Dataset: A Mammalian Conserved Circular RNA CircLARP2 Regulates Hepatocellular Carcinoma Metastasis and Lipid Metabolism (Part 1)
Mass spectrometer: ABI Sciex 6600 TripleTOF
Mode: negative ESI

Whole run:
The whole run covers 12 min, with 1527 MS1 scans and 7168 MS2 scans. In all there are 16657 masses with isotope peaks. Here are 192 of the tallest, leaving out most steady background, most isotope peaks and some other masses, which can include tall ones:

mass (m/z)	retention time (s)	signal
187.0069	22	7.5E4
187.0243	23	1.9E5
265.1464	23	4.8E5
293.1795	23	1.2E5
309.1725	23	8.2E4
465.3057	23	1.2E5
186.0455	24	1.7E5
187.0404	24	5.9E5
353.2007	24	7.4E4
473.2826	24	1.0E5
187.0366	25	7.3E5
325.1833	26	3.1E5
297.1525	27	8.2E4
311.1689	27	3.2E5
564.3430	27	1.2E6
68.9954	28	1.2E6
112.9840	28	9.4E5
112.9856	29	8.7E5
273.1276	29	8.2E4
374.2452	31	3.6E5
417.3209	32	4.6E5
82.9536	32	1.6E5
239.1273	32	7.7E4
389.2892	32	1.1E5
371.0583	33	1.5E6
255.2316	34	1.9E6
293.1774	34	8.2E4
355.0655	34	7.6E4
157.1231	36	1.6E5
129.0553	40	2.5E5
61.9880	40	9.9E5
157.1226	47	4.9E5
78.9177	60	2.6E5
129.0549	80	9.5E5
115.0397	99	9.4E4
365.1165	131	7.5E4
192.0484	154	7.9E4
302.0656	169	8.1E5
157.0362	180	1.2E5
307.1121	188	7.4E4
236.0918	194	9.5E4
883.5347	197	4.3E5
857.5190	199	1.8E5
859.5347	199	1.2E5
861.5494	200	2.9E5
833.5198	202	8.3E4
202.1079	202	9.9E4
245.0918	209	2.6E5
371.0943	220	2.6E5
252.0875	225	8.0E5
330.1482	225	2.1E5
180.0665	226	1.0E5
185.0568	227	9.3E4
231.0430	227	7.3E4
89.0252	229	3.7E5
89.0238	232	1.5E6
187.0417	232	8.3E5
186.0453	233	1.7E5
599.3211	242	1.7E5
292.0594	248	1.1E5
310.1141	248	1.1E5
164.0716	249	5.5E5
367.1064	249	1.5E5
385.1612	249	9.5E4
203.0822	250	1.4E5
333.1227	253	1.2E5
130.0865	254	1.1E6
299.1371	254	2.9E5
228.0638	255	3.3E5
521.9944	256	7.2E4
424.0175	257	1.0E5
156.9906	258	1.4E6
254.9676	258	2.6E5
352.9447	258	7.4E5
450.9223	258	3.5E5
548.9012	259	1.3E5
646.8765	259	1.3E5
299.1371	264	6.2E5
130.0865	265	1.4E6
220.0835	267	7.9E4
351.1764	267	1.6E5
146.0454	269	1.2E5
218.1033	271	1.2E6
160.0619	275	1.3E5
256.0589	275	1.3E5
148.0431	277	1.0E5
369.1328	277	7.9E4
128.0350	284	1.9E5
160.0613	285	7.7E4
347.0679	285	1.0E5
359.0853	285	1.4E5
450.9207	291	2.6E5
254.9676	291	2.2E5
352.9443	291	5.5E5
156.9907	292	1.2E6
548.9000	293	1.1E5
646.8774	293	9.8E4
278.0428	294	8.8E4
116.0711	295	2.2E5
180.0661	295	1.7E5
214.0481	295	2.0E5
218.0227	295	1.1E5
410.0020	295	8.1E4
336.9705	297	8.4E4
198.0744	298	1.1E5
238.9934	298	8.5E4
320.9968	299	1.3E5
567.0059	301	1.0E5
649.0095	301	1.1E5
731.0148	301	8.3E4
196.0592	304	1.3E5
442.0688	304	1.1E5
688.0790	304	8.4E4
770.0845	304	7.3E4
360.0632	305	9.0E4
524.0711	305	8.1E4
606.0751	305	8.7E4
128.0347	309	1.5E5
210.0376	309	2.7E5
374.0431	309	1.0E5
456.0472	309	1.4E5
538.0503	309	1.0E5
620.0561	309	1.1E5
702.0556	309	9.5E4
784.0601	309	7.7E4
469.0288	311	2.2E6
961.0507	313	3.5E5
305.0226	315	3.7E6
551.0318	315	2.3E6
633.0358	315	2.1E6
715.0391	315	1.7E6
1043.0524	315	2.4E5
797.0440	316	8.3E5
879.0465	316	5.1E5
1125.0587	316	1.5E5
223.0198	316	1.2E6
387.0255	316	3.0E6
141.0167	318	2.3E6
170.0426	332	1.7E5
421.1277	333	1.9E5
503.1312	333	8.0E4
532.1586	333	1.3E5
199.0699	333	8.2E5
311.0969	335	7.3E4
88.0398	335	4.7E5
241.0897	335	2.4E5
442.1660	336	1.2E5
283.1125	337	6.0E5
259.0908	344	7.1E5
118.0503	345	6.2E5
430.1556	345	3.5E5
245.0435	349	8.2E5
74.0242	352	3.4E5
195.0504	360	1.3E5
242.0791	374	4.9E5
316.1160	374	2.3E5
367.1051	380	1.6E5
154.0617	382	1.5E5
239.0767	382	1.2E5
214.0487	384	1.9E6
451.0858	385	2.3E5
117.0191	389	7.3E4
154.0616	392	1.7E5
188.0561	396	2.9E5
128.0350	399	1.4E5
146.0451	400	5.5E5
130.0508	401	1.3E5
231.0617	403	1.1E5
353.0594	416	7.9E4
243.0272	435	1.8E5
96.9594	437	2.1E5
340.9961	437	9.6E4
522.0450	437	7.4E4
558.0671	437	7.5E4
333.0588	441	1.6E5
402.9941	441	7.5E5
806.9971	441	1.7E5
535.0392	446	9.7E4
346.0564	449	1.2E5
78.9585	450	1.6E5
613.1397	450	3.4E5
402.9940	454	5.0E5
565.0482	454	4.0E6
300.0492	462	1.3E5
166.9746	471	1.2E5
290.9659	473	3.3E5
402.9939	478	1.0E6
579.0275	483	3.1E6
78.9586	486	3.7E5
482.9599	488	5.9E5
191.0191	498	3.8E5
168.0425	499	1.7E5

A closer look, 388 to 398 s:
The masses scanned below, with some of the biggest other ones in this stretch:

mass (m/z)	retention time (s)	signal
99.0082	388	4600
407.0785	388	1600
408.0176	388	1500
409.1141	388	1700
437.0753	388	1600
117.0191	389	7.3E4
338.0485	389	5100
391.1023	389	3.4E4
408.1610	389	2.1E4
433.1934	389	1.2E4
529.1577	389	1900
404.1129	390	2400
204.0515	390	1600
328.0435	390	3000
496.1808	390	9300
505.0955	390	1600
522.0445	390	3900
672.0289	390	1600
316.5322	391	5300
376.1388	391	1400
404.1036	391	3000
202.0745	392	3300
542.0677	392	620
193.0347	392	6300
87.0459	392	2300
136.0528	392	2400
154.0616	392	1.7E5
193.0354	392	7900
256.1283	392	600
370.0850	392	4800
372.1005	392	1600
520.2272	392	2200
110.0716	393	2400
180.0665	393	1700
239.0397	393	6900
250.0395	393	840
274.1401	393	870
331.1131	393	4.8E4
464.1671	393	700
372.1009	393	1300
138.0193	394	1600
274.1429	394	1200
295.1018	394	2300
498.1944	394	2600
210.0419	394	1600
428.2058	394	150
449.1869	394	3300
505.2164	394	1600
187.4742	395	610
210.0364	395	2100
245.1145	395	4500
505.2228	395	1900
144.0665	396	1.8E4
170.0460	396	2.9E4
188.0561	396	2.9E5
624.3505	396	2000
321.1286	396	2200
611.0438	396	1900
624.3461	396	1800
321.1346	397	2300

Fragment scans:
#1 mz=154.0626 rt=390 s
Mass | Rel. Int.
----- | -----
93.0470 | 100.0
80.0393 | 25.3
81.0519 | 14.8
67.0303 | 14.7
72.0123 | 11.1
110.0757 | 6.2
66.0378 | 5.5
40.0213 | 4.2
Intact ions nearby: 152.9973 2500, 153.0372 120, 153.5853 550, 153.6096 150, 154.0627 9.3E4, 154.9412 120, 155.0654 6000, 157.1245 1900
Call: Best ion formula, uncertain: C6H8N3O2-. The call may need more than this one scan. (p = 0.74).
Assigned peaks: 67.0303 C3H3N2- (C3H5NO2 lost) | 93.0470 C5H5N2- (CH3NO2 lost)

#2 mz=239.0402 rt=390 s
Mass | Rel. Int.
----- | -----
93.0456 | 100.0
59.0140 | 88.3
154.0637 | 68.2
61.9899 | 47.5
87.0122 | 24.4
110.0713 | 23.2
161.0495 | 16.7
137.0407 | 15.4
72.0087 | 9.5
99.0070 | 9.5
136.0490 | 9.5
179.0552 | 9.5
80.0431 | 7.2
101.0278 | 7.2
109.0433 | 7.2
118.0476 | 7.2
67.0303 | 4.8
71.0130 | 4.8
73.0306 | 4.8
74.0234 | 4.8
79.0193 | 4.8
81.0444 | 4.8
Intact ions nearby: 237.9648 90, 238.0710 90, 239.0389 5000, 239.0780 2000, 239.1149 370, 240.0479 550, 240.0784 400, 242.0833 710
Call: Composition C7H11O9-; not identified further. Another ion of the same compound would help confirm this. Some main peaks are unassigned, so the spectrum may be mixed.

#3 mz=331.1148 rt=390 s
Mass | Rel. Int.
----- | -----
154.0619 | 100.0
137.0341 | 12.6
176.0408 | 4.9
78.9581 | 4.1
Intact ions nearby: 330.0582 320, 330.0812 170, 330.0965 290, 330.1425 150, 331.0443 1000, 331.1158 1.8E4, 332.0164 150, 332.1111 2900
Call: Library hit: histidine; C6H9N3O2; [2M+Na-2H]-; NC(Cc1cnc[nH]1)C(=O)O.
Assigned peaks: 154.0619 C6H8N3O2-

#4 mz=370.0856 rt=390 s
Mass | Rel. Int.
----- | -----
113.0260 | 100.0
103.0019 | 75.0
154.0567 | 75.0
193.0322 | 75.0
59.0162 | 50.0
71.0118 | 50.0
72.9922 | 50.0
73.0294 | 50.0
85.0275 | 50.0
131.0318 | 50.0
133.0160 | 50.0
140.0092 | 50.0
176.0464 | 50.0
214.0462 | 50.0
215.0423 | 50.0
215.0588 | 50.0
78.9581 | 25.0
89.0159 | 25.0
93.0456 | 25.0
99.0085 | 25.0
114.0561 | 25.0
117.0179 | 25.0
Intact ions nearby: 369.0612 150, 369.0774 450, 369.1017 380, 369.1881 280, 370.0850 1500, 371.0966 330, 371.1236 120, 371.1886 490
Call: Fragments with one fitting formula: 114.0561 C5H8NO2-, 99.0085 C4H3O3-, 73.0294 C3H5O2-, 72.9922 C2HO3-.

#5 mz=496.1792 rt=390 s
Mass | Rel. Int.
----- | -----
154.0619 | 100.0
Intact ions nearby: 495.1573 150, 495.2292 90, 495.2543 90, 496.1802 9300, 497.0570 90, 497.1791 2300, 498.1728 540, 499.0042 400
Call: Candidate ion formulas, none certain: C30H26NO6- 0.34.

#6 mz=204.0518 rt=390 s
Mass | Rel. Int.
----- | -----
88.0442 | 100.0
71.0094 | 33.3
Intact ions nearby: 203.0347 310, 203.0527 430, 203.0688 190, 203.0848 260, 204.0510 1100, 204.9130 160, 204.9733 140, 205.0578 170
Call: Best ion formula, uncertain: C7H10NO6-. A better scan would help confirm this. Some main peaks are unassigned, so the spectrum may be mixed.

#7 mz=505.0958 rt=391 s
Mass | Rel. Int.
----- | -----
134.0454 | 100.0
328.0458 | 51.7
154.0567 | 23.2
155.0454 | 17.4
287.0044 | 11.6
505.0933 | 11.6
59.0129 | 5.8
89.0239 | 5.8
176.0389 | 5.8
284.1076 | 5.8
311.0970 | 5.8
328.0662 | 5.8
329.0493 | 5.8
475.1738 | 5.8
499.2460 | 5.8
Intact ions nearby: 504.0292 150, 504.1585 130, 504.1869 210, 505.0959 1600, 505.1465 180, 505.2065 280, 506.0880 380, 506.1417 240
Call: Fragments with one fitting formula: 89.0239 C3H5O3-, 59.0129 C2H3O2-.

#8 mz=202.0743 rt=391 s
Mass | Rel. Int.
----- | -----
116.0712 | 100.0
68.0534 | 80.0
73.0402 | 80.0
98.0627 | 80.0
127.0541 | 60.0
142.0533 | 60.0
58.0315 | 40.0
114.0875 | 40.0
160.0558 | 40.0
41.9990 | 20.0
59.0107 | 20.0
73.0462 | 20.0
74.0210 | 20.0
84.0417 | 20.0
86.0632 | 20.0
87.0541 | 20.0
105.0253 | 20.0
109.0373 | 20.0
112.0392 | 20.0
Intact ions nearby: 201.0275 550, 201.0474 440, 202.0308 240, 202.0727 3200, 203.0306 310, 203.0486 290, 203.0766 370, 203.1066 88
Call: Best ion formula, uncertain: C8H12NO5-. Another ion of the same compound would help confirm this. Some main peaks are unassigned, so the spectrum may be mixed.

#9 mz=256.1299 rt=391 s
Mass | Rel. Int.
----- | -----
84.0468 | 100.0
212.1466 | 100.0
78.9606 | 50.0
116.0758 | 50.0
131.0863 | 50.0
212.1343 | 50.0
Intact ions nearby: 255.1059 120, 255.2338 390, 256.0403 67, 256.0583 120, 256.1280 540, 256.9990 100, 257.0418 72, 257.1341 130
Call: Best ion formula, uncertain: C11H18N3O4-. Another ion of the same compound would help confirm this. Some main peaks are unassigned, so the spectrum may be mixed.

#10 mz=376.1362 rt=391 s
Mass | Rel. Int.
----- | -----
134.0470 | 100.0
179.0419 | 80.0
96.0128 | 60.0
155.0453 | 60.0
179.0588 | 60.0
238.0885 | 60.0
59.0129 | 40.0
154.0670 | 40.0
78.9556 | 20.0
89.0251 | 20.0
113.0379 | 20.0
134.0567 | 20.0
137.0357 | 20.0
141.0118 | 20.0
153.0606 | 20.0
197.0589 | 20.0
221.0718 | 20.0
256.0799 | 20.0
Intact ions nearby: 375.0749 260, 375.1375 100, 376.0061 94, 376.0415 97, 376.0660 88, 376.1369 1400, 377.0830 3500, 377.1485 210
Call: Best ion formula, uncertain: C14H22N3O9-. Another ion of the same compound would help confirm this. (p = 0.58).
Assigned peaks: 59.0129 C2H3O2- | 89.0251 C3H5O3- | 134.0470 C4H8NO4- | 134.0567 C3H8N3O3- | 137.0357 C6H5N2O2- | 154.0670 C11H8N- | 155.0453 C6H7N2O3-

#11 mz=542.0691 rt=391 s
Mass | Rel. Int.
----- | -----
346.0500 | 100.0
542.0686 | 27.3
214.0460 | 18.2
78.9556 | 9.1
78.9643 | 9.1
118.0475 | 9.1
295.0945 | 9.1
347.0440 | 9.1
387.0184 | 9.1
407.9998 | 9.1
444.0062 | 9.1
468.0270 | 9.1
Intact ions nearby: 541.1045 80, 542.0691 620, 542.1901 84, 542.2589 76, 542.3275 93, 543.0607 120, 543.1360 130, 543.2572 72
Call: Best ion formula, uncertain: C15H22N5O13P2-.

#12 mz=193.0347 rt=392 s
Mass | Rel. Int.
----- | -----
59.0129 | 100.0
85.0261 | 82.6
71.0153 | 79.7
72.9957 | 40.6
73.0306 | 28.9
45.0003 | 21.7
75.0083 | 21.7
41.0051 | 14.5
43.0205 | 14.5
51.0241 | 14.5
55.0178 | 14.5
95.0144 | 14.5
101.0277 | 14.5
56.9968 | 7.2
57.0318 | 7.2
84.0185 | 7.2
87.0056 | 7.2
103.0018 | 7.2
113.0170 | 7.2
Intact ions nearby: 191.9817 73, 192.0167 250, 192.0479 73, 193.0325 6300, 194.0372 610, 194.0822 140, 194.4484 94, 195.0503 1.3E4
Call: Best ion formula, uncertain: C6H9O7-. Another ion of the same compound would help confirm this.

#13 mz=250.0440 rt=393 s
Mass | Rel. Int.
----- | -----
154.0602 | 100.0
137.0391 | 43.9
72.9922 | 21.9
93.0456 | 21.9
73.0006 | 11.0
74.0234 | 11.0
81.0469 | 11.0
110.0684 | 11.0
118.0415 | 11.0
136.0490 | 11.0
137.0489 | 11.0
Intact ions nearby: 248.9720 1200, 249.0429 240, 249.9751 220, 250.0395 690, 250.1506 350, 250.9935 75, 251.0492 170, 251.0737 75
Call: Fragments with one fitting formula: 81.0469 C4H5N2-, 74.0234 C2H4NO2-, 72.9922 C2HO3-.

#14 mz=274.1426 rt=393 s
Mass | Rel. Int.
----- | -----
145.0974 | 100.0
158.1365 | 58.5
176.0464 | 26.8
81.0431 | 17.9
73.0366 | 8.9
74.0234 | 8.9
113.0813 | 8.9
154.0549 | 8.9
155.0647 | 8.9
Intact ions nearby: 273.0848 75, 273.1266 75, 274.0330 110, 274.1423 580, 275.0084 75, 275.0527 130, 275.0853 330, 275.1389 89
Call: Likely formula C11H21N3O5 ([M-H]-, ion C11H20N3O5-). A better scan would help confirm this. (p = 0.74).
Assigned peaks: 74.0234 C2H4NO2- | 145.0974 C6H13N2O2- | 176.0464 C8H6N3O2-

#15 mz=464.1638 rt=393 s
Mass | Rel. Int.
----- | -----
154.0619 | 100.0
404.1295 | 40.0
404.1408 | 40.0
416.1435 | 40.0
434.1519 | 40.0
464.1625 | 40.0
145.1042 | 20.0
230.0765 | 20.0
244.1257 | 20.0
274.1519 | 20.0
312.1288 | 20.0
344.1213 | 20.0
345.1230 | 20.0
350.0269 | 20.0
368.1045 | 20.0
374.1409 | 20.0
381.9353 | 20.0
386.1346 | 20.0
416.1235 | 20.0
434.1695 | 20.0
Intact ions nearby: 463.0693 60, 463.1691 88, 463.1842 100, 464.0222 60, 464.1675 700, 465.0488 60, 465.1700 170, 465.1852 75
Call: Precursor loses CH2O to 434.1519, C2H4O2 to 404.1408.

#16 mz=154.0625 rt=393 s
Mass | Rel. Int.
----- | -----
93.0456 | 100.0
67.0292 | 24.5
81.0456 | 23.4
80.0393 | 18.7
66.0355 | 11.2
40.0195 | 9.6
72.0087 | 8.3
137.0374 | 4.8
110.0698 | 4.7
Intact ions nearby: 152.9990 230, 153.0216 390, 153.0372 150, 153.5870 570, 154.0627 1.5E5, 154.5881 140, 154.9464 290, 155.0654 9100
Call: Comes out with scan 3, and the two masses fit one molecule, C6H9N3O2, as [2M+Na-2H]- there and [M-H]- here. [M-H]-, C6H9N3O2, NC(Cc1cnc[nH]1)C(=O)O, histidine [level 2].
Assigned peaks: 66.0355 C4H4N- (C2H4N2O2 lost) | 67.0292 C3H3N2- (C3H5NO2 lost) | 72.0087 C2H2NO2- (C4H6N2 lost) | 81.0456 C4H5N2- (*Cc1cnc[nH]1) | 93.0456 C5H5N2- (CH3NO2 lost)

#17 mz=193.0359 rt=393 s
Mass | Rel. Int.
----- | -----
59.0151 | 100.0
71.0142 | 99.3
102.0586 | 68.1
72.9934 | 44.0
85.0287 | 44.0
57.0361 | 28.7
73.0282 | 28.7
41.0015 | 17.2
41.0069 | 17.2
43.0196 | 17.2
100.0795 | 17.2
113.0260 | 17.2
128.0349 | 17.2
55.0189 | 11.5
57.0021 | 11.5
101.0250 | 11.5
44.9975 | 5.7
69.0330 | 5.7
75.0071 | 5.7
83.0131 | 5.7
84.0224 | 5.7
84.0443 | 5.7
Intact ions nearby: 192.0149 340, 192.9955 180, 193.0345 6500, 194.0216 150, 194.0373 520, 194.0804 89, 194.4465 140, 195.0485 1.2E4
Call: Tentatively 2,3,4,5-tetrahydroxy-6-oxohexanoic acid, O=CC(O)C(O)C(O)C(O)C(=O)O or a related isomer (C6H10O7, [M-H]-). (p = 0.64).
Candidates for C6H10O7 [M-H]-, with the chance of each: 2,3,4,5-tetrahydroxy-6-oxohexanoic acid, O=CC(O)C(O)C(O)C(O)C(=O)O: 0.27 | Glucuronic acid, O=C(O)C1OC(O)C(O)C(O)C1O: 0.14 | other: 0.59
Assigned peaks: 43.0196 C2H3O- | 44.9975 CHO2- | 55.0189 C3H3O- | 59.0151 C2H3O2- | 71.0142 C3H3O2- | 72.9934 C2HO3- | 73.0282 C3H5O2- | 83.0131 C4H3O2- | 85.0287 C4H5O2- | 101.0250 C4H5O3- (C2H4O4 lost)

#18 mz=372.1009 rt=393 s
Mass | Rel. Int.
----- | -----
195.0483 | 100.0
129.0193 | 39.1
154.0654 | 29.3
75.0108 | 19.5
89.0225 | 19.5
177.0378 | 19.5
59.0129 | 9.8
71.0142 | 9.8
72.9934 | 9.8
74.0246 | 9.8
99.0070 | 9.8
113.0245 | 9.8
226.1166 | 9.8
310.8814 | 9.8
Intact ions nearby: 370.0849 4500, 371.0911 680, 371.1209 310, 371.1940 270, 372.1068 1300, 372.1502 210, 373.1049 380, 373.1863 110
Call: Fragments with one fitting formula: 113.0245 C5H5O3-, 74.0246 C2H4NO2-, 72.9934 C2HO3-, 71.0142 C3H3O2-, 59.0129 C2H3O2-.

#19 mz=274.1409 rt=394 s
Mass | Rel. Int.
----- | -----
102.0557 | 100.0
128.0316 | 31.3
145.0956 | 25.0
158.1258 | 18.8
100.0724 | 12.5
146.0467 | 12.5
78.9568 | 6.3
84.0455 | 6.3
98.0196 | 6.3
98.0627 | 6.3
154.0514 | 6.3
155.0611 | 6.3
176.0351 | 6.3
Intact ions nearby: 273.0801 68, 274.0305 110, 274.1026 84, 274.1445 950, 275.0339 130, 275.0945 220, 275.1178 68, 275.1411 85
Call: Likely formula C11H21N3O5 ([M-H]-, ion C11H20N3O5-). (p = 0.79). Likely class: Carboxylic acids and derivatives.
Assigned peaks: 84.0455 C4H6NO- | 102.0557 C4H8NO2- | 146.0467 C5H8NO4- | 154.0514 C7H8NO3- | 155.0611 C10H7N2-

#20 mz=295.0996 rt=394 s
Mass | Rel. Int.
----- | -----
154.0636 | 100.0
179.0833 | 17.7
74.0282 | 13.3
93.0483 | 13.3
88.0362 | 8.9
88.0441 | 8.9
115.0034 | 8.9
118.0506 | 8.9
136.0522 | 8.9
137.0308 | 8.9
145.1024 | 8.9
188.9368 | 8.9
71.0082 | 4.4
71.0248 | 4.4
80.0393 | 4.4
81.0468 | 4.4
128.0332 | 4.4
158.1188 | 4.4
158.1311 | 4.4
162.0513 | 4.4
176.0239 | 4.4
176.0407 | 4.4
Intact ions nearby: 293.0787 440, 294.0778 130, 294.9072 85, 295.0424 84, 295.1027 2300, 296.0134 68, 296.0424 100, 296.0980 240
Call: Fragments with one fitting formula: 145.1024 C11H13-, 118.0506 C4H8NO3-, 115.0034 C4H3O4-.

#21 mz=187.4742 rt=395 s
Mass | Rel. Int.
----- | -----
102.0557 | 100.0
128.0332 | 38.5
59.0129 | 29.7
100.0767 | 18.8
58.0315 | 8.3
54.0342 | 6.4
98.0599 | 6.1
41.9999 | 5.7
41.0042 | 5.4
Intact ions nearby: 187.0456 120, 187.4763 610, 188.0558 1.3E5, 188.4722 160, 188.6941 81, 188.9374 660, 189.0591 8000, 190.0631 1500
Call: Unassigned. The spectrum may be mixed.

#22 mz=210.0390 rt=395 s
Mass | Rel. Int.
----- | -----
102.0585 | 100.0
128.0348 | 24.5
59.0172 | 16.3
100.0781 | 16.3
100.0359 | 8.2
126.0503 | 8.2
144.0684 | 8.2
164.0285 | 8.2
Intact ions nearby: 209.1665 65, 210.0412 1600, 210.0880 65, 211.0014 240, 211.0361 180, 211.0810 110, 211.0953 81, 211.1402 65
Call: Composition C7H9NNaO5-; not identified further. Another ion of the same compound would help confirm this. Some main peaks are unassigned, so the spectrum may be mixed.

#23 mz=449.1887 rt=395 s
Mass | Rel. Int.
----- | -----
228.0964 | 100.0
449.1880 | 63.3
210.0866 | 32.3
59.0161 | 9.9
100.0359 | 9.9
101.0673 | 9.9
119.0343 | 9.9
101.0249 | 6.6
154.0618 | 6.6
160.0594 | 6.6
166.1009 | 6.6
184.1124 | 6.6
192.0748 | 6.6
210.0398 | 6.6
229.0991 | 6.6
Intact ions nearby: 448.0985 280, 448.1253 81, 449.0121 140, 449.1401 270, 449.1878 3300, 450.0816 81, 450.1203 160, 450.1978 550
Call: Best ion formula, uncertain: C17H29N4O10-. (p = 0.51).
Assigned peaks: 101.0249 C4H5O3- | 119.0343 C4H7O4- | 154.0618 C6H8N3O2- | 184.1124 C13H14N- | 210.0398 C9H8NO5- | 210.0866 C9H12N3O3- | 449.1880 precursor

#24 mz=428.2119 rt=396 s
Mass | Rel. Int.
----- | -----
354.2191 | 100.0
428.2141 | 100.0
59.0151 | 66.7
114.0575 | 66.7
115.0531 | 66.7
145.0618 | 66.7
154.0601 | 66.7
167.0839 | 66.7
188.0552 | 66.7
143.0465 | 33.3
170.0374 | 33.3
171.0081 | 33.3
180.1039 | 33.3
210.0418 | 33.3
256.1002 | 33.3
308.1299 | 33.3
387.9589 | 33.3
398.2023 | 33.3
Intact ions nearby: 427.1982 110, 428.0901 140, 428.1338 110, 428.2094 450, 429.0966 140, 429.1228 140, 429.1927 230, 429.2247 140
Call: Likely formula C18H31N5O7 ([M-H]-, ion C18H30N5O7-). A better scan would help confirm this. (p = 0.84) The spectrum may be mixed.
Assigned peaks: 59.0151 C2H3O2- | 143.0465 C5H7N2O3- | 145.0618 C5H9N2O3- | 180.1039 C10H14NO2- | 188.0552 C7H10NO5- | 398.2023 C17H28N5O6- (CH2O lost) | 428.2141 precursor

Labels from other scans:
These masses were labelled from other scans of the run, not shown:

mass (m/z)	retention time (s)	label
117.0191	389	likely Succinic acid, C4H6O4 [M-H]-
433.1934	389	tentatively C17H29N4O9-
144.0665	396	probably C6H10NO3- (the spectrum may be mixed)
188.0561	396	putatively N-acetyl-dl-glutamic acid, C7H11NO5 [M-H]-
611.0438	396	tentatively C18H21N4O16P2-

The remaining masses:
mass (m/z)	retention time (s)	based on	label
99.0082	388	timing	probably [M-H-H2O]- of the molecule that gives 117.0191 (likely Succinic acid)
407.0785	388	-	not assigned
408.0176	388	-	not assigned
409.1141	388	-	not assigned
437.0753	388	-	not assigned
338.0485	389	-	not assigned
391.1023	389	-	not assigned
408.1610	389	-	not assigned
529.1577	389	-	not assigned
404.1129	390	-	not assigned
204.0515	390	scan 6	tentatively C7H10NO6- (the spectrum may be mixed)
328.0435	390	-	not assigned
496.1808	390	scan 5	not assigned
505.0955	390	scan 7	not assigned
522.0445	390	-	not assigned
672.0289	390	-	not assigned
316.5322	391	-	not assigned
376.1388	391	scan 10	tentatively C14H22N3O9-
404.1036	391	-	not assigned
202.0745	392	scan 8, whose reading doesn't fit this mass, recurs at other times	not assigned (perhaps background, or a peak's tail)
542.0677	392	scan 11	tentatively C15H22N5O13P2-
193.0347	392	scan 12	tentatively C6H9O7-
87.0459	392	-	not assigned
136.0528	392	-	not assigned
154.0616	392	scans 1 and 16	putatively histidine, C6H9N3O2 [M-H]-
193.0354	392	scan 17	tentatively 2,3,4,5-tetrahydroxy-6-oxohexanoic acid or an isomer, C6H10O7 [M-H]-
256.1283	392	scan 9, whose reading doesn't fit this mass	not assigned
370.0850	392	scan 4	not assigned
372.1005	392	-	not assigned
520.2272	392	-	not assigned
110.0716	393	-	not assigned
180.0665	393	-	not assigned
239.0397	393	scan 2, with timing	probably [M+HCOO]- of the molecule that gives 193.0354 (tentatively 2,3,4,5-tetrahydroxy-6-oxohexanoic acid or an isomer)
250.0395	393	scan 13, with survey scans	probably an isotope peak of 247.0376
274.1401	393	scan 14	probably C11H21N3O5 [M-H]-
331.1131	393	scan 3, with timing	probably [2M+Na-2H]- of the molecule that gives 154.0616 (putatively histidine)
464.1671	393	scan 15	not assigned
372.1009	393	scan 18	not assigned
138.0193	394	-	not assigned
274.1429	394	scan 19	probably C11H21N3O5 [M-H]-
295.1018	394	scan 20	not assigned
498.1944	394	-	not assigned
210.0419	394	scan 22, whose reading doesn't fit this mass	not assigned
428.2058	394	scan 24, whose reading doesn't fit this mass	not assigned
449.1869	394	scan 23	tentatively C17H29N4O10-
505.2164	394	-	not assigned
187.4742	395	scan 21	not assigned
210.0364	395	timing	probably [M+Na-2H]- of the molecule that gives 188.0561 (putatively N-acetyl-dl-glutamic acid)
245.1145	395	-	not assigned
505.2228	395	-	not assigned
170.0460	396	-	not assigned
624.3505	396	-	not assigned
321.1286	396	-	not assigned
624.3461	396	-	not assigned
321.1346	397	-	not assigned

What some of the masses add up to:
- At 389 s, 2 masses probably come from one molecule, likely Succinic acid (C4H6O4): 117.0191 [M-H]- and 99.0082 [M-H-H2O]-.
- At 392 s, 2 masses probably come from one molecule, putatively histidine (C6H9N3O2): 154.0616 [M-H]- and 331.1131 [2M+Na-2H]-.
- At 392 s, 2 masses probably come from one molecule, tentatively 2,3,4,5-tetrahydroxy-6-oxohexanoic acid or an isomer (C6H10O7): 193.0354 [M-H]- and 239.0397 [M+HCOO]-.
- At 396 s, 2 masses probably come from one molecule, putatively N-acetyl-dl-glutamic acid (C7H11NO5): 188.0561 [M-H]- and 210.0364 [M+Na-2H]-.